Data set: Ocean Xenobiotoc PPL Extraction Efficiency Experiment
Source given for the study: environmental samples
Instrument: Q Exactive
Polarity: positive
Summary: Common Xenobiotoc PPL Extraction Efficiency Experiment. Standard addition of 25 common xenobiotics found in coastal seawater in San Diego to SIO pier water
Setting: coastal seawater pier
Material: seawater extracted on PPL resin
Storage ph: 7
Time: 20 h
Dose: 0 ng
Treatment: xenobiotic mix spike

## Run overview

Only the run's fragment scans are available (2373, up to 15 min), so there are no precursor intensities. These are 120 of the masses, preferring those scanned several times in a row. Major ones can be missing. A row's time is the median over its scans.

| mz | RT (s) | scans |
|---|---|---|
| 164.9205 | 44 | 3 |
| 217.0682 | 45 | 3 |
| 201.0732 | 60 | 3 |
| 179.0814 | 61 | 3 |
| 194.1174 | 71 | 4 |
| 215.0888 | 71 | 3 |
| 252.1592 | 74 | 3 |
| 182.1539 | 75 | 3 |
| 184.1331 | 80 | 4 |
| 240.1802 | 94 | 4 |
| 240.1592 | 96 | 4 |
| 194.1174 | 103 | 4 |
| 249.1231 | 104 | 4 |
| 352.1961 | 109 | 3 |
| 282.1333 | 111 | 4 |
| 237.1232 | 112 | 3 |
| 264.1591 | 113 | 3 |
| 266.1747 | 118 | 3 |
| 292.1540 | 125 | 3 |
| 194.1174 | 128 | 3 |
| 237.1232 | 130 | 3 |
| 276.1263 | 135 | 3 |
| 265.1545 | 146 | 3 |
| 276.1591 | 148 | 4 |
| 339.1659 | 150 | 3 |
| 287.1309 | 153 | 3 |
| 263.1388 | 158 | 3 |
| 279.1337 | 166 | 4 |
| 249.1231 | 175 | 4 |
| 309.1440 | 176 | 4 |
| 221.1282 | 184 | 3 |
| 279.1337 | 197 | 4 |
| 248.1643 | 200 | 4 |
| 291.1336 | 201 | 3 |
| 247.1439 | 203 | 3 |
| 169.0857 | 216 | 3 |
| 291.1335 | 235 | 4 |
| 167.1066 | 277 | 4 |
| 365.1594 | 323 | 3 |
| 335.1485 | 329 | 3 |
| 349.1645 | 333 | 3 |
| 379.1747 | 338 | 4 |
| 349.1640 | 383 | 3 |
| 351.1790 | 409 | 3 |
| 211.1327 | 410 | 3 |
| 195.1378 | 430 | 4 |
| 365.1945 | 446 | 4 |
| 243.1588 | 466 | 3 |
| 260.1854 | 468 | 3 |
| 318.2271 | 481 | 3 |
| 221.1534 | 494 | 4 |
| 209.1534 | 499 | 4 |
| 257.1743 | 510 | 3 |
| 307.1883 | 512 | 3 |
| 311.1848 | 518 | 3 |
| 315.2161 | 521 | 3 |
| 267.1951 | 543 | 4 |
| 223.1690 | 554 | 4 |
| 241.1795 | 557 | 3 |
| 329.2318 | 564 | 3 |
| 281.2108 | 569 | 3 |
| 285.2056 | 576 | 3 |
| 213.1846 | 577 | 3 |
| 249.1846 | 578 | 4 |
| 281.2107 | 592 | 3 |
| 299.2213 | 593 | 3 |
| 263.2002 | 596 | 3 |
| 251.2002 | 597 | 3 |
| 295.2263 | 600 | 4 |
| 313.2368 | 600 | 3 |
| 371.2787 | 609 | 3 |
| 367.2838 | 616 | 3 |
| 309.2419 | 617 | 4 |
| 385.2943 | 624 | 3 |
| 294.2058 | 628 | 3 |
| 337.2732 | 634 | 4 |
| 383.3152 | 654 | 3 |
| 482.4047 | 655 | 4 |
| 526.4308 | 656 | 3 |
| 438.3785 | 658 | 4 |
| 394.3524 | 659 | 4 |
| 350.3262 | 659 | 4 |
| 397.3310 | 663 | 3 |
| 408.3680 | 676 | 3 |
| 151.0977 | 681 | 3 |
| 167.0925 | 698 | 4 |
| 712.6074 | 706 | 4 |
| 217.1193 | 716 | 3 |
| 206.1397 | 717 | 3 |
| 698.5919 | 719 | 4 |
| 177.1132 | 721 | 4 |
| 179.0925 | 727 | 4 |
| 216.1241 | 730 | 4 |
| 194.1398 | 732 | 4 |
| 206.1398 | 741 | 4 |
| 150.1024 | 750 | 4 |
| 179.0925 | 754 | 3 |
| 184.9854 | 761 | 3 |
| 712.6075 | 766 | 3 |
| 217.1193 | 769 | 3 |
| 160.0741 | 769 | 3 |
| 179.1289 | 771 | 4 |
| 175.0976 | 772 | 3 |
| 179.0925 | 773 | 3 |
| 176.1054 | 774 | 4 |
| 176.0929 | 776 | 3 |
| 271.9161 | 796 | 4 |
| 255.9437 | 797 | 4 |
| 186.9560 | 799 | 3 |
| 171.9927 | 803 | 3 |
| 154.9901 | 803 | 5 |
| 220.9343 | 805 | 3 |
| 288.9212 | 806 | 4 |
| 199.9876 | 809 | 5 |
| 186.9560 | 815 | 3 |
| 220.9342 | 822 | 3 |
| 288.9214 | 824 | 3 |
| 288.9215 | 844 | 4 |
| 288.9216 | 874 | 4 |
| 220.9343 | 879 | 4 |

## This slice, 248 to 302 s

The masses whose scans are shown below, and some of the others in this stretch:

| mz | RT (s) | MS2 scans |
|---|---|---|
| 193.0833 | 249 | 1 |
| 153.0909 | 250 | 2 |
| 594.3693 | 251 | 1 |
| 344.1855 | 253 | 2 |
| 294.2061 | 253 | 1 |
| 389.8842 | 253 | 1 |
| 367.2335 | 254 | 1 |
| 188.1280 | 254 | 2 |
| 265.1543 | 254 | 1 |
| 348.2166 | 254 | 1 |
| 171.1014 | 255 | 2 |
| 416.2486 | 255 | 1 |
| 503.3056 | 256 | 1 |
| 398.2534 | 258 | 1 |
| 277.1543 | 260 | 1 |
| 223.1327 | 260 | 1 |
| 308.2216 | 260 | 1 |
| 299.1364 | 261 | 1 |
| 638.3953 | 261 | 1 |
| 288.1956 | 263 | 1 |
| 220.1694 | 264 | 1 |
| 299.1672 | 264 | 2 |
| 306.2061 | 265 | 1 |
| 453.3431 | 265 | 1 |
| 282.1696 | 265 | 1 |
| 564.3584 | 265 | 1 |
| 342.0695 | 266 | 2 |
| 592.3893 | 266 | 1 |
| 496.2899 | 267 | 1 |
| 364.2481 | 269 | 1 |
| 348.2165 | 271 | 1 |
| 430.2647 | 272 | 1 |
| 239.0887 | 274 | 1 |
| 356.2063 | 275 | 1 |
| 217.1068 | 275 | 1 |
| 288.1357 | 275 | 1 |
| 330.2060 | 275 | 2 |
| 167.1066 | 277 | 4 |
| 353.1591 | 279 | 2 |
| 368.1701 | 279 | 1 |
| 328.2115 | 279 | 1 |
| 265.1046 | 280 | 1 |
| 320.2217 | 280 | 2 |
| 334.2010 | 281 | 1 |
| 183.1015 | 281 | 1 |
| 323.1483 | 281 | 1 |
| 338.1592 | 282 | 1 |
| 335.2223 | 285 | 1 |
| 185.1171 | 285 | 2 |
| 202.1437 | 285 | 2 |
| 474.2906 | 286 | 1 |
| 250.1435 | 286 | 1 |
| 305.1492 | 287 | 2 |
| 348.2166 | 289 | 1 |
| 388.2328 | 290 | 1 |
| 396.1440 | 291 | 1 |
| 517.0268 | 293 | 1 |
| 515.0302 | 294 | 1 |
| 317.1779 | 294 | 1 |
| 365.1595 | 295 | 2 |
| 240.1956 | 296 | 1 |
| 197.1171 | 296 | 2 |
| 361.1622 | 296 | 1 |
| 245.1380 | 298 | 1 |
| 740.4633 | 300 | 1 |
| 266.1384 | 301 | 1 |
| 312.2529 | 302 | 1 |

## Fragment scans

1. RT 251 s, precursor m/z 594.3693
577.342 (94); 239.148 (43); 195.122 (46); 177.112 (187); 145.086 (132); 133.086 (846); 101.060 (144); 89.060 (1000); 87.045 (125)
Ion C25H56NO14+, likely [M+NH4]+ of C25H52O14; structure open. Class: Glycerolipids.
Ranked candidates for C25H52O14 [M+NH4]+:
- OCCOCCOCCOCCOCCOCCOCC(O)COCCOCCOCCOCCOCCO (in silico) 0.07
- OCCOCCOCCOCCOCCOCCOCCOCCOCCOCCOCCOCC(O)CO (in silico) 0.05
- COC(O)COCCOCCOCCOCCOCCOCCOCCOCCOCCOCCOCCO 0.04
- OCCOCCOCCOCCOCCOCCOCCOCC(O)COCCOCCOCCOCCO (in silico) 0.03
- not listed 0.81
Assigned peaks:
- 87.045 = C4H7O2+
- 89.060 = C4H9O2+
- 101.060 = C5H9O2+
- 145.086 = C7H13O3+
- 177.112 = C8H17O4+
- 195.122 = C8H19O5+

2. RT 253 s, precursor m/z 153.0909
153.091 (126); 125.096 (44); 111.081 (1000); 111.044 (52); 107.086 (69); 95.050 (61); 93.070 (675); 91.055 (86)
Composition C9H13O2+; not identified further.
Assigned peaks:
- 91.055 = C7H7+ (loss of C2H6O2)
- 93.070 = C7H9+ (loss of C2H4O2)
- 95.050 = C6H7O+ (loss of C3H6O)
- 107.086 = C8H11+ (loss of CH2O2)
- 111.044 = C6H7O2+ (loss of C3H6)
- 111.081 = C7H11O+ (loss of C2H2O)
- 125.096 = C8H13O+ (loss of CO)
- 153.091 = C9H13O2+ (precursor)

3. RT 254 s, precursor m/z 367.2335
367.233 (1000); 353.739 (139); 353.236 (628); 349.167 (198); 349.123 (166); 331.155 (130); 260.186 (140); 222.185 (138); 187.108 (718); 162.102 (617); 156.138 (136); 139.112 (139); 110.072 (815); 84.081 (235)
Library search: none. No confident formula. Small ions: 162.102 C9H12N3+, 156.138 C9H18NO+, 110.072 C5H8N3+, 84.081 C5H10N+. Possible markers: 110.072 (histidine immonium), 84.081 (lysine or pipecolate immonium).

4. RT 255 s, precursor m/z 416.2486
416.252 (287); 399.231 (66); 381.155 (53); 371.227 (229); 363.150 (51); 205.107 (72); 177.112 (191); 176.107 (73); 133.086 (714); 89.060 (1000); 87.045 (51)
Ion C17H38NO10+, likely [M+NH4]+ of C17H34O10; structure open.
Ranked candidates for C17H34O10 [M+NH4]+:
- O=COCCOCCOCCOCCOCCOCCOCCOCCO (in silico) 0.20
- not listed 0.80
Assigned peaks:
- 87.045 = C4H7O2+
- 89.060 = C4H9O2+
- 176.107 = C11H14NO+
- 177.112 = C8H17O4+
- 205.107 = C9H17O5+
- 371.227 = C16H35O9+ (loss of CH3NO)
- 416.252 = C17H38NO10+ (precursor)

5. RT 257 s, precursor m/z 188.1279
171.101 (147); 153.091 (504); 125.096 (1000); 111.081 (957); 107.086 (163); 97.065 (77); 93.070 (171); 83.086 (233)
Composition C9H18NO3+; not identified further. Class: Lactones.
Assigned peaks:
- 83.086 = C6H11+ (loss of C3H7NO3)
- 93.070 = C7H9+
- 97.065 = C6H9O+ (loss of C3H9NO2)
- 107.086 = C8H11+
- 111.081 = C7H11O+ (loss of C2H7NO2)
- 125.096 = C8H13O+ (loss of CH5NO2)
- 153.091 = C9H13O2+ (loss of H2O + NH3)
- 171.101 = C9H15O3+ (loss of NH3)

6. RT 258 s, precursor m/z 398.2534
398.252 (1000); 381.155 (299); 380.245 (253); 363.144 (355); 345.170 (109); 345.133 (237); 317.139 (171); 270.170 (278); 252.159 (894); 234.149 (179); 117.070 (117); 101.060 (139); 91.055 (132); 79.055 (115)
Best ion formula, uncertain: C21H36NO6+. This scan alone may not settle the call.
Assigned peaks:
- 79.055 = C6H7+
- 91.055 = C7H7+
- 101.060 = C5H9O2+
- 117.070 = C9H9+
- 234.149 = C14H20NO2+ (loss of C7H16O4)
- 252.159 = C14H22NO3+ (loss of C7H14O3)
- 270.170 = C14H24NO4+ (loss of C7H12O2)
- 380.245 = C21H34NO5+ (loss of H2O)
- 398.252 = C21H36NO6+ (precursor)

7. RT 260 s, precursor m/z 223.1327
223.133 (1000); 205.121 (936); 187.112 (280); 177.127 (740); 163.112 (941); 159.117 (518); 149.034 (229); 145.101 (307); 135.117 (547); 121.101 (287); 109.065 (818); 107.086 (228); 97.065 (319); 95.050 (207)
Composition C13H19O3+; not identified further.
Assigned peaks:
- 95.050 = C6H7O+ (loss of C7H12O2)
- 97.065 = C6H9O+ (loss of C7H10O2)
- 107.086 = C8H11+ (loss of C5H8O3)
- 109.065 = C7H9O+ (loss of C6H10O2)
- 135.117 = C10H15+ (loss of C3H4O3)
- 145.101 = C11H13+ (loss of C2H6O3)
- 159.117 = C12H15+ (loss of CH2O2 + H2O)
- 163.112 = C11H15O+ (loss of C2H4O2)
- 187.112 = C13H15O+ (loss of 2 H2O)
- 223.133 = C13H19O3+ (precursor)

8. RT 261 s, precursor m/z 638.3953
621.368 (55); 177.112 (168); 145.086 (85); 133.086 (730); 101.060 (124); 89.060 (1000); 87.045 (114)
Ion C27H60NO15+, likely [M+NH4]+ of C27H56O15; structure open. Class: Glycerolipids.
Ranked candidates for C27H56O15 [M+NH4]+:
- OCCOCCOCCOCCOCCOCCOCCOCCOCCOCCOCCOCOCCOCCO 0.11
- OCCOCCOCCOCCOCCOCCOCC(O)COCCOCCOCCOCCOCCOCCO (in silico) 0.10
- not listed 0.79
Assigned peaks:
- 87.045 = C4H7O2+
- 89.060 = C4H9O2+
- 101.060 = C5H9O2+
- 145.086 = C7H13O3+
- 177.112 = C8H17O4+

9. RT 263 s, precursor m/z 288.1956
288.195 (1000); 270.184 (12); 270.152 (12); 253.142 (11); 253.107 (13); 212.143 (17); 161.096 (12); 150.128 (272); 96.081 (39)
Composition C18H26NO2+; not identified further.
Assigned peaks:
- 96.081 = C6H10N+ (loss of C12H16O2)
- 150.128 = C10H16N+ (loss of C8H10O2)
- 161.096 = C11H13O+ (loss of C7H13NO)
- 212.143 = C15H18N+ (loss of C3H8O2)
- 288.195 = C18H26NO2+ (precursor)

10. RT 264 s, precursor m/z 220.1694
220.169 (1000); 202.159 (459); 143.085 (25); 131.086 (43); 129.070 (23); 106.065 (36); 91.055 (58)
Ion C14H22NO+, likely [M+H]+ of C14H21NO; structure open.
Assigned peaks:
- 91.055 = C7H7+ (loss of C7H15NO)
- 106.065 = C7H8N+ (loss of C7H14O)
- 131.086 = C10H11+ (loss of C4H11NO)
- 143.085 = C11H11+
- 202.159 = C14H20N+ (loss of H2O)
- 220.169 = C14H22NO+ (precursor)

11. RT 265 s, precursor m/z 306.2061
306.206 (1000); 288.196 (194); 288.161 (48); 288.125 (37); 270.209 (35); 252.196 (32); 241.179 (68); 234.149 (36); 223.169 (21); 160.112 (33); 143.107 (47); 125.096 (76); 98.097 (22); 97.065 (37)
Composition C18H28NO3+; not identified further.
Assigned peaks:
- 97.065 = C6H9O+
- 98.097 = C6H12N+
- 125.096 = C8H13O+ (loss of C10H15NO2)
- 143.107 = C8H15O2+ (loss of C10H13NO)
- 160.112 = C11H14N+ (loss of C7H14O3)
- 223.169 = C14H23O2+ (loss of C4H5NO)
- 234.149 = C14H20NO2+ (loss of C4H8O)
- 252.196 = C15H26NO2+ (loss of C3H2O)
- 288.196 = C18H26NO2+ (loss of H2O)
- 306.206 = C18H28NO3+ (precursor)

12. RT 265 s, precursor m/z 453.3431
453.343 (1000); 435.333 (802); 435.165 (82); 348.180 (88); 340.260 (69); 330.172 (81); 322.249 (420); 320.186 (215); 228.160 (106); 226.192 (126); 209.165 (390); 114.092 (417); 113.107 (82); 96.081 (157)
Composition C24H45N4O4+; not identified further.

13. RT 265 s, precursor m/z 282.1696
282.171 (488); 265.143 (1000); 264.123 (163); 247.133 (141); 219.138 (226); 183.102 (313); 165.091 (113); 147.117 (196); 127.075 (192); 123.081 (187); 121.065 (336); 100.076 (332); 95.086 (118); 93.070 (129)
Composition C15H24NO4+; not identified further.
Assigned peaks:
- 93.070 = C7H9+ (loss of C8H15NO4)
- 95.086 = C7H11+ (loss of C8H13NO4)
- 100.076 = C5H10NO+ (loss of C10H14O3)
- 121.065 = C8H9O+ (loss of C7H15NO3)
- 123.081 = C8H11O+ (loss of C7H13NO3)
- 127.075 = C7H11O2+ (loss of C8H13NO2)
- 147.117 = C11H15+ (loss of C4H9NO4)
- 165.091 = C10H13O2+ (loss of C5H11NO2)
- 183.102 = C10H15O3+ (loss of C5H9NO)
- 219.138 = C14H19O2+ (loss of CH5NO2)
- 247.133 = C15H19O3+ (loss of H2O + NH3)
- 282.171 = C15H24NO4+ (precursor)

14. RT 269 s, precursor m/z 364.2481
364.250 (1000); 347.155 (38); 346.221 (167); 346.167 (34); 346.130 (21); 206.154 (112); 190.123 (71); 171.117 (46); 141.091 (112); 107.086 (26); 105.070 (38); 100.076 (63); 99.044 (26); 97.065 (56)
Composition C21H34NO4+; not identified further.
Assigned peaks:
- 97.065 = C6H9O+
- 99.044 = C5H7O2+
- 100.076 = C5H10NO+
- 105.070 = C8H9+
- 107.086 = C8H11+
- 141.091 = C8H13O2+
- 171.117 = C13H15+ (loss of C8H19NO4)
- 190.123 = C12H16NO+ (loss of C9H18O3)
- 206.154 = C13H20NO+ (loss of C8H14O3)
- 364.250 = C21H34NO4+ (precursor)

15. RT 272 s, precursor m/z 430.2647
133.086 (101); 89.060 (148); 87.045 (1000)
Ion C18H40NO10+, likely [M+NH4]+ of C18H36O10; structure open.
Ranked candidates for C18H36O10 [M+NH4]+:
- CC(=O)OCCOCCOCCOCCOCCOCCOCCOCCO (in silico) 0.19
- OCCOCCOCCOC=COCCOCCOCCOCCOCCO 0.04
- not listed 0.77
Assigned peaks:
- 87.045 = C4H7O2+
- 89.060 = C4H9O2+

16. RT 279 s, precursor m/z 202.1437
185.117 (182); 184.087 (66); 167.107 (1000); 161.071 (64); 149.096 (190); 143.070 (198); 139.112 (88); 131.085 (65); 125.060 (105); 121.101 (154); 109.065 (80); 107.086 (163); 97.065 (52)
Ion C10H20NO3+, likely [M+NH4]+ of C10H16O3; structure open. Class: Lactones.
Ranked candidates for C10H16O3 [M+NH4]+:
- CC(=O)CCCCC1CCC(=O)O1 (in silico) 0.17
- CC(=O)CCC1CC(=O)OC1(C)C 0.03
- 6,6-dimethyl-5-(2-oxopropyl)oxan-2-one, CC(=O)CC1CCC(=O)OC1(C)C 0.03
- not listed 0.77
Assigned peaks:
- 97.065 = C6H9O+ (loss of C4H11NO2)
- 107.086 = C8H11+
- 109.065 = C7H9O+
- 125.060 = C7H9O2+
- 131.085 = C10H11+
- 139.112 = C9H15O+ (loss of CH5NO2)
- 143.070 = C7H11O3+ (loss of C3H9N)
- 149.096 = C10H13O+ (loss of 2 H2O + NH3)
- 167.107 = C10H15O2+ (loss of H2O + NH3)
- 185.117 = C10H17O3+ (loss of NH3)

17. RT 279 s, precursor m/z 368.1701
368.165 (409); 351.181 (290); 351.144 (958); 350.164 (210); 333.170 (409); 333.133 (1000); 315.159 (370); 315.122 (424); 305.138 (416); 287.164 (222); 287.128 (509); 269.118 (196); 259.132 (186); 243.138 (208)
Ion C18H26NO7+, likely [M+NH4]+ of C18H22O7; structure open.
Assigned peaks:
- 243.138 = C16H19O2+ (loss of C2H7NO5)
- 269.118 = C17H17O3+
- 287.128 = C17H19O4+
- 305.138 = C17H21O5+ (loss of CH5NO2)
- 351.144 = C18H23O7+ (loss of NH3)

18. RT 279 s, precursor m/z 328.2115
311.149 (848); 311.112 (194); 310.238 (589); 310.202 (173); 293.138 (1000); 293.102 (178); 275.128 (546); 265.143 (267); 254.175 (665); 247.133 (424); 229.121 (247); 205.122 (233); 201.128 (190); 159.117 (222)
Best ion formula, uncertain: C17H30NO5+.

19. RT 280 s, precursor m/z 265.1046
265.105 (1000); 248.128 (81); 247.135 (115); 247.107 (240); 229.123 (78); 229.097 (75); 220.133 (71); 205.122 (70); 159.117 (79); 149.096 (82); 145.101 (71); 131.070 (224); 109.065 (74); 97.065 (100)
Best ion formula, uncertain: C12H18NaO5+. Another ion of the same compound would help confirm this.
Assigned peaks:
- 97.065 = C6H9O+ (loss of C6H9NaO4)
- 109.065 = C7H9O+ (loss of C5H9NaO4)
- 131.070 = C6H11O3+ (loss of C6H7NaO2)
- 145.101 = C11H13+
- 149.096 = C10H13O+ (loss of C2H5NaO4)
- 265.105 = C12H18NaO5+ (precursor)

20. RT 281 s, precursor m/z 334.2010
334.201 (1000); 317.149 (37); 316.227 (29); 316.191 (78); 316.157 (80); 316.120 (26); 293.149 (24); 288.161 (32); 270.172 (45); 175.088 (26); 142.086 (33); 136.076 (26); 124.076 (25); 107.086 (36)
Composition C19H28NO4+; not identified further.
Assigned peaks:
- 107.086 = C8H11+
- 124.076 = C7H10NO+
- 136.076 = C8H10NO+ (loss of C11H18O3)
- 142.086 = C7H12NO2+ (loss of C12H16O2)
- 288.161 = C17H22NO3+ (loss of C2H6O)
- 316.191 = C19H26NO3+ (loss of H2O)
- 334.201 = C19H28NO4+ (precursor)

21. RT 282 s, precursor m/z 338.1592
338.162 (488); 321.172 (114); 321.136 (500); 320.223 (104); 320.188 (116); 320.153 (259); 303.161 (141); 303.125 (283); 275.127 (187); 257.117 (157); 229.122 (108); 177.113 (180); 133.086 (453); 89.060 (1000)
Composition C17H24NO6+; not identified further.
Assigned peaks:
- 89.060 = C4H9O2+
- 177.113 = C8H17O4+ (loss of C9H7NO2)
- 229.122 = C15H17O2+ (loss of C2H7NO4)
- 257.117 = C16H17O3+
- 338.162 = C17H24NO6+ (precursor)

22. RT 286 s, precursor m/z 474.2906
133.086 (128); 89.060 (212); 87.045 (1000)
Ion C20H44NO11+, likely [M+NH4]+ of C20H40O11; structure open. Class: Organooxygen compounds.
Ranked candidates for C20H40O11 [M+NH4]+:
- CC(=O)OCCOCCOCCOCCOCCOCCOCCOCCOCCO (in silico) 0.23
- not listed 0.77
Assigned peaks:
- 87.045 = C4H7O2+
- 89.060 = C4H9O2+

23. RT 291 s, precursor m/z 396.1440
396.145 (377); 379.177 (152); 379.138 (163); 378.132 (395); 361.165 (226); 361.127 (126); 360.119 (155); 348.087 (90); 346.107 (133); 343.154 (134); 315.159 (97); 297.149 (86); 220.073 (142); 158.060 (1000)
Ion C22H22NO6+, likely [M+H]+ of C22H21NO6; structure open.

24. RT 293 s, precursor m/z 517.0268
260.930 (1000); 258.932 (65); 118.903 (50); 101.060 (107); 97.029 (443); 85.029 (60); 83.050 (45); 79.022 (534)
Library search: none. No confident formula. Small ions: 101.060 C5H9O2+, 97.029 C5H5O2+, 85.029 C4H5O2+.

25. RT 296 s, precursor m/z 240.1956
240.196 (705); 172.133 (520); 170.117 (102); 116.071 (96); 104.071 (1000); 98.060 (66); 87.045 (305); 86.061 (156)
Ion C14H26NO2+, likely [M+H]+ of C14H25NO2; structure open.
Ranked candidates for C14H25NO2 [M+H]+:
- CC(C)=CCN(CC=C(C)C)CCCC(=O)O (in silico) 0.11
- not listed 0.89
Assigned peaks:
- 86.061 = C4H8NO+ (loss of C10H18O)
- 87.045 = C4H7O2+ (loss of C10H19N)
- 98.060 = C5H8NO+ (loss of C9H18O)
- 104.071 = C4H10NO2+ (loss of C10H16)
- 116.071 = C5H10NO2+ (loss of C9H16)
- 170.117 = C9H16NO2+ (loss of C5H10)
- 172.133 = C9H18NO2+ (loss of C5H8)
- 240.196 = C14H26NO2+ (precursor)

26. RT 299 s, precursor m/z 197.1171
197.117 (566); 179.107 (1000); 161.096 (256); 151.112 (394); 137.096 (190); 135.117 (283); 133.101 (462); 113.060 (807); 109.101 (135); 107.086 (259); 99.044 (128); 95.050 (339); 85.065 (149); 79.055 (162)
Composition C11H17O3+; not identified further.
Ranked candidates for C11H16O3 [M+H]+:
- Loliolide, CC1(C)CC(O)CC2(C)OC(=O)C=C12 0.37
- not listed 0.63
Assigned peaks:
- 79.055 = C6H7+ (loss of C5H10O3)
- 85.065 = C5H9O+ (loss of C6H8O2)
- 95.050 = C6H7O+ (loss of C5H10O2)
- 99.044 = C5H7O2+ (loss of C6H10O)
- 107.086 = C8H11+ (loss of C3H6O3)
- 109.101 = C8H13+ (loss of C3H4O3)
- 113.060 = C6H9O2+ (loss of C5H8O)
- 135.117 = C10H15+ (loss of CH2O3)
- 137.096 = C9H13O+ (loss of C2H4O2)
- 151.112 = C10H15O+ (loss of CH2O2)
- 161.096 = C11H13O+ (loss of 2 H2O)
- 179.107 = C11H15O2+ (loss of H2O)
- 197.117 = C11H17O3+ (precursor)

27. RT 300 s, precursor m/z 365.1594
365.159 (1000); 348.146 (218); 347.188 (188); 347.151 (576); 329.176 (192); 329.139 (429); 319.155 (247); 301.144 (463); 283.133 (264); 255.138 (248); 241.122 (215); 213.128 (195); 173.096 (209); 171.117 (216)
Ion C19H25O7+, likely [M+H]+ of C19H24O7; structure open.
Assigned peaks:
- 171.117 = C13H15+ (loss of C6H10O7)
- 173.096 = C12H13O+ (loss of C7H12O6)
- 213.128 = C15H17O+ (loss of C4H8O6)
- 241.122 = C16H17O2+ (loss of C3H8O5)
- 255.138 = C17H19O2+ (loss of C2H6O5)
- 283.133 = C18H19O3+
- 301.144 = C18H21O4+ (loss of CH2O2 + H2O)
- 319.155 = C18H23O5+ (loss of CH2O2)
- 329.139 = C19H21O5+ (loss of 2 H2O)
- 347.151 = C19H23O6+ (loss of H2O)
- 365.159 = C19H25O7+ (precursor)

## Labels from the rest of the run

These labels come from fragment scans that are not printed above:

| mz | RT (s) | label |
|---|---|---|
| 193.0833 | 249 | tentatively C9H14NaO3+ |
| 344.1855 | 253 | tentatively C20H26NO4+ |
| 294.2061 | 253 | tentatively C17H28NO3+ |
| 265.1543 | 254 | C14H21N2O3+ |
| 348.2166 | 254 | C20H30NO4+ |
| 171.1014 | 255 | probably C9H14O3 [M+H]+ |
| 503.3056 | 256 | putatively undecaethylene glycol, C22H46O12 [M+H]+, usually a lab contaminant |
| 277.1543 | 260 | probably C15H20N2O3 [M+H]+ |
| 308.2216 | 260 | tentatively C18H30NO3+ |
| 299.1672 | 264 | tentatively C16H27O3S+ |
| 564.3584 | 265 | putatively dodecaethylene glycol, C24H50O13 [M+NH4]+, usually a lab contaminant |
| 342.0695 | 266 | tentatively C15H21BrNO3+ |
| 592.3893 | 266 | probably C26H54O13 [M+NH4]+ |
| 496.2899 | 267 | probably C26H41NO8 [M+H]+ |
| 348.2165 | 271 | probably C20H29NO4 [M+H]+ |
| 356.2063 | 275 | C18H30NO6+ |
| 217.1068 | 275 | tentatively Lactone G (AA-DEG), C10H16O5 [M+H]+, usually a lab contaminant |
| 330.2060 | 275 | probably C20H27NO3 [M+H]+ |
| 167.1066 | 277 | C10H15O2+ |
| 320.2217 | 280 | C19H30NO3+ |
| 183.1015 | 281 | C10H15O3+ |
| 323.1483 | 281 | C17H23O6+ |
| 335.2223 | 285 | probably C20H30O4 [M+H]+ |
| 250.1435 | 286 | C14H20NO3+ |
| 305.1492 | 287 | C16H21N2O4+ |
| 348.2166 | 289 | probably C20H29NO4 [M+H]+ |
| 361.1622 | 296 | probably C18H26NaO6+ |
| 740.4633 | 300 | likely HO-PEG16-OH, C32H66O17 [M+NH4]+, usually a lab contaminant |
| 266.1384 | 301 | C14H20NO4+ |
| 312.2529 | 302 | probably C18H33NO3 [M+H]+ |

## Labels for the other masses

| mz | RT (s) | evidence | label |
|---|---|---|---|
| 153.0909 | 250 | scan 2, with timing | probably [M+H-H2O]+ of the molecule that gives 171.1014 (C9H14O3) |
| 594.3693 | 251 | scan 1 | probably C25H52O14 [M+NH4]+, in a PEG-type series, so probably a contaminant |
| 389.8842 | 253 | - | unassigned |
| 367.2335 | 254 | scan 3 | unassigned |
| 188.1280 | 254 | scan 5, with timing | probably [M+NH4]+ of the molecule that gives 171.1014 (C9H14O3) |
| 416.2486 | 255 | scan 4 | probably C17H34O10 [M+NH4]+ |
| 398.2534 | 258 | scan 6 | tentatively C21H36NO6+ |
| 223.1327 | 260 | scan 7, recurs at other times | C13H19O3+ (perhaps background, or a peak's tail) |
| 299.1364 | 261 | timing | probably [M+Na]+ of the molecule that gives 277.1543 (C15H20N2O3) |
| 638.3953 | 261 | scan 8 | probably C27H56O15 [M+NH4]+, in a PEG-type series, so probably a contaminant |
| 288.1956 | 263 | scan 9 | C18H26NO2+ |
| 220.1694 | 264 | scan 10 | probably C14H21NO [M+H]+ |
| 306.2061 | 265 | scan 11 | C18H28NO3+ |
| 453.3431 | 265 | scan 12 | probably C24H45N4O4+ |
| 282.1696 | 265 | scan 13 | C15H24NO4+ |
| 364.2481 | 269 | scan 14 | C21H34NO4+ |
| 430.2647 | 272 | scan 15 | probably C18H36O10 [M+NH4]+ |
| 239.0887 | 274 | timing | probably [M+Na]+ of the molecule that gives 217.1068 (tentatively Lactone G (AA-DEG)), usually a lab contaminant |
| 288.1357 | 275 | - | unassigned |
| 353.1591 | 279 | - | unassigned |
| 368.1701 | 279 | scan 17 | probably C18H22O7 [M+NH4]+ |
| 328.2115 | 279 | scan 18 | tentatively C17H30NO5+ |
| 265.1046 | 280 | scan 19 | tentatively C12H18NaO5+ |
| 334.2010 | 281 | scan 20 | C19H28NO4+ |
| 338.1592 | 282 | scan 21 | C17H24NO6+ |
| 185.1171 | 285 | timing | probably [M+H]+ of the molecule that gives 202.1437 (C10H16O3) |
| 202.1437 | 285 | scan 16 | probably C10H16O3 [M+NH4]+ |
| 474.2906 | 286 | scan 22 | probably C20H40O11 [M+NH4]+ |
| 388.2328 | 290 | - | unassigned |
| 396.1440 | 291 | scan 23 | probably C22H21NO6 [M+H]+ |
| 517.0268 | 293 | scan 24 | unassigned |
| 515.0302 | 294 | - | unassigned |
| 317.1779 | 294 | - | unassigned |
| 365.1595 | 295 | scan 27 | probably C19H24O7 [M+H]+ |
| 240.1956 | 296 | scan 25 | probably C14H25NO2 [M+H]+ |
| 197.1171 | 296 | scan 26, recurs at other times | C11H17O3+ (perhaps background, or a peak's tail) |
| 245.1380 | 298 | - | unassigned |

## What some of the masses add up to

- At 255 s, 3 masses probably come from one molecule, C9H14O3: 171.1014 [M+H]+, 188.1280 [M+NH4]+ and 153.0909 [M+H-H2O]+.
- At 260 s, 2 masses probably come from one molecule, C15H20N2O3: 277.1543 [M+H]+ and 299.1364 [M+Na]+.
- At 275 s, 2 masses probably come from one molecule, tentatively Lactone G (AA-DEG) (C10H16O5), usually a lab contaminant: 217.1068 [M+H]+ and 239.0887 [M+Na]+.
- At 285 s, 2 masses probably come from one molecule, C10H16O3: 202.1437 [M+NH4]+ and 185.1171 [M+H]+.